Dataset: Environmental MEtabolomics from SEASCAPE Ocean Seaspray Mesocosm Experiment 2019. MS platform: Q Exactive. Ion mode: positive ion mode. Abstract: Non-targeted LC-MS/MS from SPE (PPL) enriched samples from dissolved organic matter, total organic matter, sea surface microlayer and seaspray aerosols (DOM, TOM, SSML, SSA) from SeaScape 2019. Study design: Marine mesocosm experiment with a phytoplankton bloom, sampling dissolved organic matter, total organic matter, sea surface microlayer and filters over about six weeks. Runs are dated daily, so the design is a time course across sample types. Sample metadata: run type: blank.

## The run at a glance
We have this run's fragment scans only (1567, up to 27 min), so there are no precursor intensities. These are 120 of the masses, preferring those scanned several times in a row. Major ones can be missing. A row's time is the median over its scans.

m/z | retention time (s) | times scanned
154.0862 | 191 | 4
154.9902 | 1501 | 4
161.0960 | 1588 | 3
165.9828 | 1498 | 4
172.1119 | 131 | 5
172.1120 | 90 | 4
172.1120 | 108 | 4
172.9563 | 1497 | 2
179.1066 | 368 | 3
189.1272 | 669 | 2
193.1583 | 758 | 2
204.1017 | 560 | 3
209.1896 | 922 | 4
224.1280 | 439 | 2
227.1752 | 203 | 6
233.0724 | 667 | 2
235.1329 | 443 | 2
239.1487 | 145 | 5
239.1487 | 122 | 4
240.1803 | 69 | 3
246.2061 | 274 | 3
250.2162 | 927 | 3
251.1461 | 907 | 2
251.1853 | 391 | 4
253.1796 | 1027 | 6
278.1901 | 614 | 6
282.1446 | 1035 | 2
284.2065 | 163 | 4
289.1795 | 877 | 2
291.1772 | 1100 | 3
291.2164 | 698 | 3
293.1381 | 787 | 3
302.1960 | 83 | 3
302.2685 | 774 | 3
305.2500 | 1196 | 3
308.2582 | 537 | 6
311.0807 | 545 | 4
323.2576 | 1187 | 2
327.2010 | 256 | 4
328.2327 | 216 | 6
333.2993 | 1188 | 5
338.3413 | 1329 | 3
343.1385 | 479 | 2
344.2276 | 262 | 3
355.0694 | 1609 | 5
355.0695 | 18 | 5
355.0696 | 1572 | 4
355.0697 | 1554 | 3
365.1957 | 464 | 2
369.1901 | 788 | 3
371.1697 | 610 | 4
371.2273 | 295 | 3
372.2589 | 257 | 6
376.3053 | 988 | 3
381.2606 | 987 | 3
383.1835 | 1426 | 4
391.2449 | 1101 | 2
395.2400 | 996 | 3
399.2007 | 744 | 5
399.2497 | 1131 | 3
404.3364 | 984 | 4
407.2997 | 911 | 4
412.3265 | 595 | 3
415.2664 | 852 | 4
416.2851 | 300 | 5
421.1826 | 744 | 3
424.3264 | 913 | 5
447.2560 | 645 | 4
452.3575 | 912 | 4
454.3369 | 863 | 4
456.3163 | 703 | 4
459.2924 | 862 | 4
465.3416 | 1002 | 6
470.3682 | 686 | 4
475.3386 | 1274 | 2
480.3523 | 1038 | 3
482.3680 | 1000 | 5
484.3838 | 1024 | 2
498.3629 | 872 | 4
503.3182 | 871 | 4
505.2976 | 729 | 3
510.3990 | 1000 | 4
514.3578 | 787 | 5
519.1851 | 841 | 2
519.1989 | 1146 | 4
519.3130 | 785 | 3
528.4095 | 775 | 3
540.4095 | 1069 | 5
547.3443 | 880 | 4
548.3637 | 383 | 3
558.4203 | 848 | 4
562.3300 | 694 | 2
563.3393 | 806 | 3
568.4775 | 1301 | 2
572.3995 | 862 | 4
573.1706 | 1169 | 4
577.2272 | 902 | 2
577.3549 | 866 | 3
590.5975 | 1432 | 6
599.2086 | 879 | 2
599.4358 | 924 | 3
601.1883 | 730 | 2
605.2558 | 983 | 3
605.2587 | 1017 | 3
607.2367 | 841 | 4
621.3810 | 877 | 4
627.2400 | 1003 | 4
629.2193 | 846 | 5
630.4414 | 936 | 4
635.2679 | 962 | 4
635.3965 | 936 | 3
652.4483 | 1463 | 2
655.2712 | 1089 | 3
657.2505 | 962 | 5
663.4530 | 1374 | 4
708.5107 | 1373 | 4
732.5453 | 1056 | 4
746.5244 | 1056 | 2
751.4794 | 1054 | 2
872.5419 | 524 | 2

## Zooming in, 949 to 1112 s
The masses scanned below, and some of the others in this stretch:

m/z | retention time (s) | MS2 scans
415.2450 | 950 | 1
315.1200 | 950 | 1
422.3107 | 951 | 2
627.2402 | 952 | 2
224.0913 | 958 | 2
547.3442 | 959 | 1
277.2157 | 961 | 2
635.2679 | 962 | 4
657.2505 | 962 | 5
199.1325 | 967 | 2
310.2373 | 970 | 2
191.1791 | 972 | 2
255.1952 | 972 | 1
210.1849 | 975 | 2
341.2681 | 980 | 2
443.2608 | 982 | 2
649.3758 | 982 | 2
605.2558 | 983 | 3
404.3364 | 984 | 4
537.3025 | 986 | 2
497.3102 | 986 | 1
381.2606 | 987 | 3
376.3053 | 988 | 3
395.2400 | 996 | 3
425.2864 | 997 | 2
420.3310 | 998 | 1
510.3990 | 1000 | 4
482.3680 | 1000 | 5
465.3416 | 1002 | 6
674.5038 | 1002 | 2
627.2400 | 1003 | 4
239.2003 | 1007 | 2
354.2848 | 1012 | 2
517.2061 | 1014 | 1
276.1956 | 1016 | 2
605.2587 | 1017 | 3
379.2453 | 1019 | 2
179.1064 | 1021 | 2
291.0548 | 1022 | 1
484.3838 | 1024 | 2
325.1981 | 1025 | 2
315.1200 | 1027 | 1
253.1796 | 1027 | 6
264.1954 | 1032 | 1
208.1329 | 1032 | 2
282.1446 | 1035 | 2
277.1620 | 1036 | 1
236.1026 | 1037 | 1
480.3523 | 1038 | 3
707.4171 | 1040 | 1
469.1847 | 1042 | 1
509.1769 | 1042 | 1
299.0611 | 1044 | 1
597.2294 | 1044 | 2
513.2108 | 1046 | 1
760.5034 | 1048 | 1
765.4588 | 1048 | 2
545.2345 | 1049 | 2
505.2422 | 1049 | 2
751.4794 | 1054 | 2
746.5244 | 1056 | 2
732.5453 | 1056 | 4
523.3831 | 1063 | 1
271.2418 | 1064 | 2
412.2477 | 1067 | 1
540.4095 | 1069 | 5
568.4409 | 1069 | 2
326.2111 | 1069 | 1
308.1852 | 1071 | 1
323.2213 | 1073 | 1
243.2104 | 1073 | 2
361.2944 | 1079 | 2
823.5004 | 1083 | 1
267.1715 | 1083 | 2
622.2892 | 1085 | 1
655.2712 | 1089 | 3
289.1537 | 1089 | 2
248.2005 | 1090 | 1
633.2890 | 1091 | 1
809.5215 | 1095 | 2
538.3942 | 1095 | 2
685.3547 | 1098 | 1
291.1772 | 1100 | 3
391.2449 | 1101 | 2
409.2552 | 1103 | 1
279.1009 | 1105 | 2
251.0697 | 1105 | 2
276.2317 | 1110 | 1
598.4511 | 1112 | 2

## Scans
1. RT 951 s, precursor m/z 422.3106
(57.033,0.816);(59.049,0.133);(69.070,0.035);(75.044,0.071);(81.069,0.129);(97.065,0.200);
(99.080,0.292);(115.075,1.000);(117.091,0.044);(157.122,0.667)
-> C21H44NO7+; most likely C21H40O7 as [M+NH4]+. No structure assigned. Estimated probability 0.92.

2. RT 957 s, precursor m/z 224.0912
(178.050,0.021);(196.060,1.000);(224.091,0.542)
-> Composition C11H14NO4+; not identified further. Estimated probability 1.00.

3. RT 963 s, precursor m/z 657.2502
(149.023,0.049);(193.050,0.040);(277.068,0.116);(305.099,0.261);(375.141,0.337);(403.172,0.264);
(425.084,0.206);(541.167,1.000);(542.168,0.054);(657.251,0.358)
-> C32H42NaO13+; most likely C32H42O13 as [M+Na]+. No structure assigned. Estimated probability 0.94.

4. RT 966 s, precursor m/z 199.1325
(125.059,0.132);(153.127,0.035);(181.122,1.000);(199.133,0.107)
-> Composition C11H19O3+; not identified further. Estimated probability 1.00.

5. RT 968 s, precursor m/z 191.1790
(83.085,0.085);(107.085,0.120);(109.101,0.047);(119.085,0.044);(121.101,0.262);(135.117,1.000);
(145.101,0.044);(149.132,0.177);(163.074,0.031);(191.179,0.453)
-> Composition C14H23+; not identified further. Estimated probability 1.00.
Chance of each structure for C14H24O [M+H-H2O]+:
5% CC(C)=CC1(O)C2(C)CCC(C2)C1(C)C
4% 2-methyl-4-(2,6,6-trimethylcyclohexen-1-yl)but-3-en-2-ol, CC1=C(C=CC(C)(C)O)C(C)(C)CCC1
3% 1,2,3,3,5,6-hexamethylbicyclo[2.2.2]oct-5-en-2-ol, CC1=C(C)C2(C)CCC1C(C)(C)C2(C)O
88% none of these

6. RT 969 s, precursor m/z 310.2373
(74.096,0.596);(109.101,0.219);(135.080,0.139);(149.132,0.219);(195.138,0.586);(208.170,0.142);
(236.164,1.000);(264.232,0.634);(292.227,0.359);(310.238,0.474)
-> C18H32NO3+; most likely C18H31NO3 as [M+H]+. No structure assigned. Estimated probability 0.92.

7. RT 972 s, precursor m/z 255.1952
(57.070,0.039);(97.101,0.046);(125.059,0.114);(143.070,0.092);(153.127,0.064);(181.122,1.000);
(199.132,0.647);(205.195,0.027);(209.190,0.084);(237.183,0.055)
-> Composition C15H27O3+; not identified further. Estimated probability 1.00.

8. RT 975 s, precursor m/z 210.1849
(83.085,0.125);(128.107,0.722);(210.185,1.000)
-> C13H24NO+; most likely C13H23NO as [M+H]+. No structure assigned. Estimated probability 0.97.
Chance of each structure for C13H23NO [M+H]+:
40% N,N-dicyclohexylformamide, O=CN(C1CCCCC1)C1CCCCC1
7% N-cyclohexylcyclohexanecarboxamide, O=C(NC1CCCCC1)C1CCCCC1
53% none of these

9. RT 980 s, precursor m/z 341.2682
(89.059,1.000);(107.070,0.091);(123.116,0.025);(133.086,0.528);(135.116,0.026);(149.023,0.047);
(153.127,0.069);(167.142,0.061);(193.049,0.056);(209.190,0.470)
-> C20H37O4+; most likely C20H36O4 as [M+H]+. No structure assigned. Estimated probability 0.85.

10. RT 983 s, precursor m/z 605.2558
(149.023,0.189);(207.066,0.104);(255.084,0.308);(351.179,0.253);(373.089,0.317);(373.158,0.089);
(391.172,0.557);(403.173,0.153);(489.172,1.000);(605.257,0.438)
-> C29H42NaO12+; most likely C29H42O12 as [M+Na]+. No structure assigned. Estimated probability 0.93.

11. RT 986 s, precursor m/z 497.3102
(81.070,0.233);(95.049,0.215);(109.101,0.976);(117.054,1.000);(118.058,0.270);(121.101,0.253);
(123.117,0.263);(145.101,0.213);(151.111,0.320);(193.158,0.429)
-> Composition C27H45O8+; not identified further. Estimated probability 0.97.

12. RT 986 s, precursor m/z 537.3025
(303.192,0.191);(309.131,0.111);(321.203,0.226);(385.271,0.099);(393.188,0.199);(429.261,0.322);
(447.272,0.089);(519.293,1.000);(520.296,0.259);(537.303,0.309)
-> C27H46NaO9+; most likely C27H46O9 as [M+Na]+. No structure assigned. Estimated probability 0.98.

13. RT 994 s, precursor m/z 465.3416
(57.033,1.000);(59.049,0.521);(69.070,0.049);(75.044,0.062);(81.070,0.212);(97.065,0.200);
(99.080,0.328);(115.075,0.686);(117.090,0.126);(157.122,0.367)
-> Composition C24H49O8+; not identified further. Estimated probability 0.99. Class: Organooxygen compounds.

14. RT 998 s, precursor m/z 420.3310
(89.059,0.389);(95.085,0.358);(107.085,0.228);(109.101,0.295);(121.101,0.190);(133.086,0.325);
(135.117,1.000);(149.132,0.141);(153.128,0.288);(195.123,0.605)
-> C22H46NO6+; most likely C22H42O6 as [M+NH4]+. No structure assigned. Estimated probability 0.90.

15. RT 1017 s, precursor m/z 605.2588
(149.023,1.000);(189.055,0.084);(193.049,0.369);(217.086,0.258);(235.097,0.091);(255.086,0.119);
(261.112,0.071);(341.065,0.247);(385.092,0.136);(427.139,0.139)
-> C31H41O12+; most likely C31H40O12 as [M+H]+. No structure assigned. Estimated probability 0.88.

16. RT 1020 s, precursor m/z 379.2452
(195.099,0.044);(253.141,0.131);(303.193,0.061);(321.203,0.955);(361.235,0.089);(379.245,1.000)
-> C20H36NaO5+; most likely C20H36O5 as [M+Na]+. No structure assigned. Estimated probability 0.79.

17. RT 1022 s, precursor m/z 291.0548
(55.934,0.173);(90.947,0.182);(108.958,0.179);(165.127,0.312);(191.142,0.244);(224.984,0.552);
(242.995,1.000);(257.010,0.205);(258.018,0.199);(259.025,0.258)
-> No confident formula. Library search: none.

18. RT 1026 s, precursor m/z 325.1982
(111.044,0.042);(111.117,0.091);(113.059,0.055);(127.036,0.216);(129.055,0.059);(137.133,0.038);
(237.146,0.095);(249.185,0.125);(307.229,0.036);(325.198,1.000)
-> C16H30NaO5+; most likely C16H30O5 as [M+Na]+. No structure assigned. Estimated probability 0.78.

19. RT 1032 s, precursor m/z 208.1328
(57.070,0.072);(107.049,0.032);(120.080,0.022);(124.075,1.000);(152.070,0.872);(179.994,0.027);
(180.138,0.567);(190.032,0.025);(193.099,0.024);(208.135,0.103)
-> Composition C12H18NO2+; not identified further. Estimated probability 1.00.

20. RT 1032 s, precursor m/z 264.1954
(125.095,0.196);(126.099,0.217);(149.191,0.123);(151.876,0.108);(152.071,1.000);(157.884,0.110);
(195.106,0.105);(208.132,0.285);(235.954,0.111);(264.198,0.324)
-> C16H26NO2+; most likely C16H25NO2 as [M+H]+. No structure assigned. Estimated probability 0.90.

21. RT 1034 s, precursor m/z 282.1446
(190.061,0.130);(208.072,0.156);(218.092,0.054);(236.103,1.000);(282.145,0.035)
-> Losses from the precursor: C2H6O to 236.103. [M+H]+ of C13H19N3O4; best candidate, uncertain: CCOC(=O)C(=CNc1cc(C)nn1C)C(=O)OCC. Estimated probability 0.52.
Chance of each structure for C13H19N3O4 [M+H]+:
52% CCOC(=O)C(=CNc1cc(C)nn1C)C(=O)OCC
6% CCOC(=O)C(=CNc1ccnn1CC)C(=O)OCC
5% CCOC(=O)Nc1cc(NC(=O)OCC)c(C)nc1C
37% none of these

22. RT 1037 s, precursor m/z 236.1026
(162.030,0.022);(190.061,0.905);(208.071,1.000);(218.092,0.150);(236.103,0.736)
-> Composition C11H14N3O3+; not identified further. Estimated probability 1.00.

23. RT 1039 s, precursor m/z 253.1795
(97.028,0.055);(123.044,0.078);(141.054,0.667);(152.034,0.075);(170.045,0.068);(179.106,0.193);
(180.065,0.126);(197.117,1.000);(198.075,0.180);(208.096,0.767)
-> Losses from the precursor: C4H8 to 197.117. C15H25O3+; most likely C15H24O3 as [M+H]+. No structure assigned. Estimated probability 0.89.

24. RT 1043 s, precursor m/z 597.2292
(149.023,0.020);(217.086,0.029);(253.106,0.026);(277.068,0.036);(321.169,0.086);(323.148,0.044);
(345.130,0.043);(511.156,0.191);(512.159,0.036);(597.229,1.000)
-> C30H38NaO11+; most likely C30H38O11 as [M+Na]+. No structure assigned. Another ion of the same compound would help confirm this. Estimated probability 0.85.

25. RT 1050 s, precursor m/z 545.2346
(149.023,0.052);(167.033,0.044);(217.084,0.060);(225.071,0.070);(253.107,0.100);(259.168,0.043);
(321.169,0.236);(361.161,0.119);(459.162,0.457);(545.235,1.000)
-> C27H38NaO10+; most likely C27H38O10 as [M+Na]+. No structure assigned. Estimated probability 0.85.

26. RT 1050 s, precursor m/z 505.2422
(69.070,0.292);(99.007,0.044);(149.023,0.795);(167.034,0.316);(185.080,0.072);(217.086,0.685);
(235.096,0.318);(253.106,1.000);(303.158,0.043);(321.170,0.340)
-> Appears at about the same time as scan 25, and together they fit one molecule, C27H38O10, as [M+Na]+ there and [M+H-H2O]+ here. So this ion is probably C27H37O9+.

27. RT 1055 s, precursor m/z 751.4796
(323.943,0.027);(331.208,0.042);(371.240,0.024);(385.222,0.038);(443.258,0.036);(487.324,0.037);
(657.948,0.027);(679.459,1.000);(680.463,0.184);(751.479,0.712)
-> C36H72NaO14+; most likely C36H72O14 as [M+Na]+. No structure assigned. Estimated probability 0.88. Class: Organooxygen compounds. Another ion of the same compound would help confirm this.

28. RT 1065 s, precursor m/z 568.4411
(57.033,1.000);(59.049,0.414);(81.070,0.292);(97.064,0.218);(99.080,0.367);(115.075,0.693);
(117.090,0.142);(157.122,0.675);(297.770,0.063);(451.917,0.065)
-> C29H62NO9+; most likely C29H58O9 as [M+NH4]+. No structure assigned. Estimated probability 0.87. Class: Organooxygen compounds.

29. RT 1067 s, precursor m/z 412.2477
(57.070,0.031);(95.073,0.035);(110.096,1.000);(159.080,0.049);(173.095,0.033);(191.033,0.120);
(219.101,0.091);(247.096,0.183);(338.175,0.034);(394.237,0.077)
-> C25H34NO4+; most likely C25H33NO4 as [M+H]+. No structure assigned. Estimated probability 0.75.

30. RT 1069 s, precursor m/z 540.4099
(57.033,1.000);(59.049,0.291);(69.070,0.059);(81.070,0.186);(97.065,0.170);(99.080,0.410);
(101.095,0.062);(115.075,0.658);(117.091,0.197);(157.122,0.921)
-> C27H58NO9+; most likely C27H54O9 as [M+NH4]+. No structure assigned. Estimated probability 0.90. Class: Organooxygen compounds.
Chance of each structure for C27H54O9 [M+NH4]+:
19% C=CCOCC(C)OCC(C)OCC(C)OCC(C)OCC(C)OCC(C)OCC(C)OCC(C)O (in silico)
3% C=CCOC(C)COC(C)COC(C)COC(C)COC(C)COC(C)COC(C)COC(C)CO (in silico)
78% none of these

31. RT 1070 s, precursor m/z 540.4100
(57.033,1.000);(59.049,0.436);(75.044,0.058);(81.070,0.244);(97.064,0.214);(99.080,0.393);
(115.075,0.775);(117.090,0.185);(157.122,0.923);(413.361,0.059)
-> C27H58NO9+; most likely C27H54O9 as [M+NH4]+. No structure assigned. Estimated probability 0.89. Class: Organooxygen compounds.
Chance of each structure for C27H54O9 [M+NH4]+:
19% C=CCOCC(C)OCC(C)OCC(C)OCC(C)OCC(C)OCC(C)OCC(C)OCC(C)O (in silico)
3% C=CCOC(C)COC(C)COC(C)COC(C)COC(C)COC(C)COC(C)COC(C)CO (in silico)
78% none of these

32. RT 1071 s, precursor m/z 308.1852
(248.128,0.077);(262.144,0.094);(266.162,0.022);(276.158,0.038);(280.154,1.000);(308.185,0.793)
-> Losses from the precursor: C2H4 to 280.154. C17H26NO4+; most likely C17H25NO4 as [M+H]+. No structure assigned. Estimated probability 0.86.
Chance of each structure for C17H25NO4 [M+H]+:
12% CCOC(=O)c1c(O)c(CCC(C)C)c2n(c1=O)CCCC2
9% 9-Methylstreptimidone, CC=CC(C)=CC(C)C(=O)CC(O)CC1CC(=O)NC(=O)C1
79% none of these

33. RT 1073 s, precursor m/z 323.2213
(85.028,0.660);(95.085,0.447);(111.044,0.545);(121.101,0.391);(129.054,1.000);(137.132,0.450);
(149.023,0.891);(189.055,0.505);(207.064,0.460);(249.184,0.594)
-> Tentative composition C19H31O4+. Estimated probability 0.81.

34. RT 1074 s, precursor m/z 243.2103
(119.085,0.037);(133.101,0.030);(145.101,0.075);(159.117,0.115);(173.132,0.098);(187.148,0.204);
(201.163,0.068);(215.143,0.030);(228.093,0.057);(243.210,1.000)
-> Composition C18H27+; not identified further. Estimated probability 1.00.
Chance of each structure for C18H28O [M+H-H2O]+:
4% CCC=CCC=CCC=CC=CC(O)CC=CCC (in silico)
3% CCC=CCC=CC=CC(O)CC=CCC=CCC (in silico)
3% CCC=CCC=CCC=CCC=CC=CC(O)CC (in silico)
90% none of these

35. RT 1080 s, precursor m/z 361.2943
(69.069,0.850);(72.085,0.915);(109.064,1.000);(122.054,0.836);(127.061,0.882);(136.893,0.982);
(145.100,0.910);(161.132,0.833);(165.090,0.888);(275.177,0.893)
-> Tentative composition C20H41O5+. A better scan would help confirm this.

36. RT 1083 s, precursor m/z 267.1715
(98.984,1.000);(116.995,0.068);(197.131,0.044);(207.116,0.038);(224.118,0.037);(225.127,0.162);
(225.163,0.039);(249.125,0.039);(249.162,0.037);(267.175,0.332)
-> C12H28O4P+; most likely C12H27O4P as [M+H]+. No structure assigned. A better scan would help confirm this. Estimated probability 0.84.
Chance of each structure for C12H27O4P [M+H]+:
16% Tributyl phosphate, CCCCOP(=O)(OCCCC)OCCCC
84% none of these

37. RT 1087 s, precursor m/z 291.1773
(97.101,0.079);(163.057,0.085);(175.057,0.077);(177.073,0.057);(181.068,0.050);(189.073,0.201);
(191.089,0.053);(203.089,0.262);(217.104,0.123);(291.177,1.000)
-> Tentative composition C18H27OS+. Estimated probability 0.82.

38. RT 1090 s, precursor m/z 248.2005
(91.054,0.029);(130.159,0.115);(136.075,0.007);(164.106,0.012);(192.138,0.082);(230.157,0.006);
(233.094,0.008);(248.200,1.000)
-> C16H26NO+; most likely C16H25NO as [M+H]+. No structure assigned. Estimated probability 0.89.
Chance of each structure for C16H25NO [M+H]+:
17% N-octyl-2-phenylacetamide, CCCCCCCCNC(=O)Cc1ccccc1
6% N,N-dibutyl-2-phenylacetamide, CCCCN(CCCC)C(=O)Cc1ccccc1
77% none of these

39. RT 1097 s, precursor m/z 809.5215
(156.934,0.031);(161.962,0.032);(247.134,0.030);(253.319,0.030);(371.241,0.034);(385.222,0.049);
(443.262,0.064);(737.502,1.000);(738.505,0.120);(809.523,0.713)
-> C39H78NaO15+; most likely C39H78O15 as [M+Na]+. No structure assigned. Another ion of the same compound would help confirm this. Estimated probability 0.71.

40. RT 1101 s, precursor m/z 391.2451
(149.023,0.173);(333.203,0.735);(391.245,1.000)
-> C21H36NaO5+; most likely C21H36O5 as [M+Na]+. No structure assigned. Estimated probability 0.85.

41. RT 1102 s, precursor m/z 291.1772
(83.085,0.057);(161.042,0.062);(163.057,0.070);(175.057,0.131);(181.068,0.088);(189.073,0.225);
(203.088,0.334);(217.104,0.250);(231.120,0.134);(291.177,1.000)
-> Tentative composition C18H27OS+. Estimated probability 0.82.

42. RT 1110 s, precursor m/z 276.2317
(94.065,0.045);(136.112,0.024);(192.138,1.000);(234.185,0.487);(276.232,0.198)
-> C18H30NO+; most likely C18H29NO as [M+H]+. No structure assigned. Estimated probability 0.99.
Chance of each structure for C18H29NO [M+H]+:
43% N-[2,6-di(propan-2-yl)phenyl]hexanamide, CCCCCC(=O)Nc1c(C(C)C)cccc1C(C)C
7% N-(4-propan-2-ylphenyl)nonanamide, CCCCCCCCC(=O)Nc1ccc(C(C)C)cc1
50% none of these

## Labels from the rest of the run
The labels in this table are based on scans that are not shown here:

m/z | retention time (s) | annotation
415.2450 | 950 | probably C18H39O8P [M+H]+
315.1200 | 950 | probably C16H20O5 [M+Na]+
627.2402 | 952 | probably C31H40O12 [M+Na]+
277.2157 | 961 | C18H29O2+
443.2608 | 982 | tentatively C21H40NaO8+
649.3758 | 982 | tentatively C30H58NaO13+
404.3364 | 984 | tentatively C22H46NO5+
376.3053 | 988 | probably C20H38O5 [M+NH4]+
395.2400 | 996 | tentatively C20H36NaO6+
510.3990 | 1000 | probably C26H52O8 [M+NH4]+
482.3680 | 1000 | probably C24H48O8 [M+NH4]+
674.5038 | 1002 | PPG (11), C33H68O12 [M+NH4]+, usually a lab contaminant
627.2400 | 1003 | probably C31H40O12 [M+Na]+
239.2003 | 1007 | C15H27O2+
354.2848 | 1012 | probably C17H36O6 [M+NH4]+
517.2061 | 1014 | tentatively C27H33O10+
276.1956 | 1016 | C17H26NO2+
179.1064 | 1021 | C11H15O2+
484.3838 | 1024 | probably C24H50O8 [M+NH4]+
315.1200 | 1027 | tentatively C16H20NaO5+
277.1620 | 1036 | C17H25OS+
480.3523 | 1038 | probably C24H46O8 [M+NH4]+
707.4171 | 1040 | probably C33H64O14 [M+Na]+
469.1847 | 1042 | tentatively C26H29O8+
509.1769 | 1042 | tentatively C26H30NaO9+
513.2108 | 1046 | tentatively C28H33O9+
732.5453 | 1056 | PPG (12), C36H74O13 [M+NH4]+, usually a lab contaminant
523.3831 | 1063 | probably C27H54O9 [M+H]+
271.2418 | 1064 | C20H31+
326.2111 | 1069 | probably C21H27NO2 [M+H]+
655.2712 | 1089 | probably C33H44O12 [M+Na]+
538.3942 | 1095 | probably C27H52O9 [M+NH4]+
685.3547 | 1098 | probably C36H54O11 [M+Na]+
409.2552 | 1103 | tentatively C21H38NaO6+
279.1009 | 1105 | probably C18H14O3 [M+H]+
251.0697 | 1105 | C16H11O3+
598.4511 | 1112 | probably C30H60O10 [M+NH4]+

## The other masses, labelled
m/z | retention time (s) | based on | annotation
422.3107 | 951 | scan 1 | probably C21H40O7 [M+NH4]+
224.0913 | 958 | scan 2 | C11H14NO4+
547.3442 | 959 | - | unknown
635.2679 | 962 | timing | probably [M+H]+ of the molecule that gives 657.2505 (C32H42O13)
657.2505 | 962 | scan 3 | probably C32H42O13 [M+Na]+
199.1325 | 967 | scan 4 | C11H19O3+
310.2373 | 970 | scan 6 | probably C18H31NO3 [M+H]+
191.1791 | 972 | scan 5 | C14H23+
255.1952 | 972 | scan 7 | C15H27O3+
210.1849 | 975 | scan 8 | probably C13H23NO [M+H]+
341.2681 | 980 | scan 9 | probably C20H36O4 [M+H]+
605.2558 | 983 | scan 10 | probably C29H42O12 [M+Na]+
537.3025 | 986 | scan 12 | probably C27H46O9 [M+Na]+
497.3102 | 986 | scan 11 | C27H45O8+
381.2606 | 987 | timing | probably [M+Na]+ of the molecule that gives 376.3053 (C20H38O5)
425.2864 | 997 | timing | probably [M+Na]+ of the molecule that gives 420.3310 (C22H42O6)
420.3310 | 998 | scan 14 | probably C22H42O6 [M+NH4]+
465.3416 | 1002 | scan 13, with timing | probably [M+H]+ of the molecule that gives 482.3680 (C24H48O8)
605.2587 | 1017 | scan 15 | probably C31H40O12 [M+H]+
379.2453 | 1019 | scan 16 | probably C20H36O5 [M+Na]+
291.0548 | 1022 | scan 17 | unknown
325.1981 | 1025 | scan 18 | probably C16H30O5 [M+Na]+
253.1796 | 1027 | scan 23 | probably C15H24O3 [M+H]+
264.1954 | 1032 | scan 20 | probably C16H25NO2 [M+H]+
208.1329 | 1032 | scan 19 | C12H18NO2+
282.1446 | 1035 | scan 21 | tentatively CCOC(=O)C(=CNc1cc(C)nn1C)C(=O)OCC, C13H19N3O4 [M+H]+
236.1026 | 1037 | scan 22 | C11H14N3O3+
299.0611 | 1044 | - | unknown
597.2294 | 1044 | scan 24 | probably C30H38O11 [M+Na]+
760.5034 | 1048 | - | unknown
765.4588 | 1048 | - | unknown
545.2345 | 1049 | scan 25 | probably C27H38O10 [M+Na]+
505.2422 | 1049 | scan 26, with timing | probably [M+H-H2O]+ of the molecule that gives 545.2345 (C27H38O10)
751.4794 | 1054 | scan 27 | probably C36H72O14 [M+Na]+
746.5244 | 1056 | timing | probably [M+NH4]+ of the molecule that gives 751.4794 (C36H72O14)
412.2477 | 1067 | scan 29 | probably C25H33NO4 [M+H]+
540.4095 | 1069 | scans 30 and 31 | probably C27H54O9 [M+NH4]+
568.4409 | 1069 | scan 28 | probably C29H58O9 [M+NH4]+
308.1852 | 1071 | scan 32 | probably C17H25NO4 [M+H]+
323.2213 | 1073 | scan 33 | tentatively C19H31O4+
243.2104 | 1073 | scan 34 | C18H27+
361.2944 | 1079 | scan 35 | tentatively C20H41O5+
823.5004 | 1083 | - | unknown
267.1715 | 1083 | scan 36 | probably C12H27O4P [M+H]+
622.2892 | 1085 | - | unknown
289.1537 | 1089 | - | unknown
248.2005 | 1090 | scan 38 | probably C16H25NO [M+H]+
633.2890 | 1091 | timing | probably [M+H]+ of the molecule that gives 655.2712 (C33H44O12)
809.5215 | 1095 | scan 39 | probably C39H78O15 [M+Na]+
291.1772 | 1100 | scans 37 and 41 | tentatively C18H27OS+
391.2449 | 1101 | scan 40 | probably C21H36O5 [M+Na]+
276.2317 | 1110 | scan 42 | probably C18H29NO [M+H]+

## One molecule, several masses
- At 962 s, 2 masses probably come from one molecule, C32H42O13: 657.2505 [M+Na]+ and 635.2679 [M+H]+.
- At 988 s, 2 masses probably come from one molecule, C20H38O5: 376.3053 [M+NH4]+ and 381.2606 [M+Na]+.
- At 998 s, 2 masses probably come from one molecule, C22H42O6: 420.3310 [M+NH4]+ and 425.2864 [M+Na]+.
- At 1000 s, 2 masses probably come from one molecule, C24H48O8: 482.3680 [M+NH4]+ and 465.3416 [M+H]+.
- At 1049 s, 2 masses probably come from one molecule, C27H38O10: 545.2345 [M+Na]+ and 505.2422 [M+H-H2O]+.
- At 1054 s, 2 masses probably come from one molecule, C36H72O14: 751.4794 [M+Na]+ and 746.5244 [M+NH4]+.
- At 1089 s, 2 masses probably come from one molecule, C33H44O12: 655.2712 [M+Na]+ and 633.2890 [M+H]+.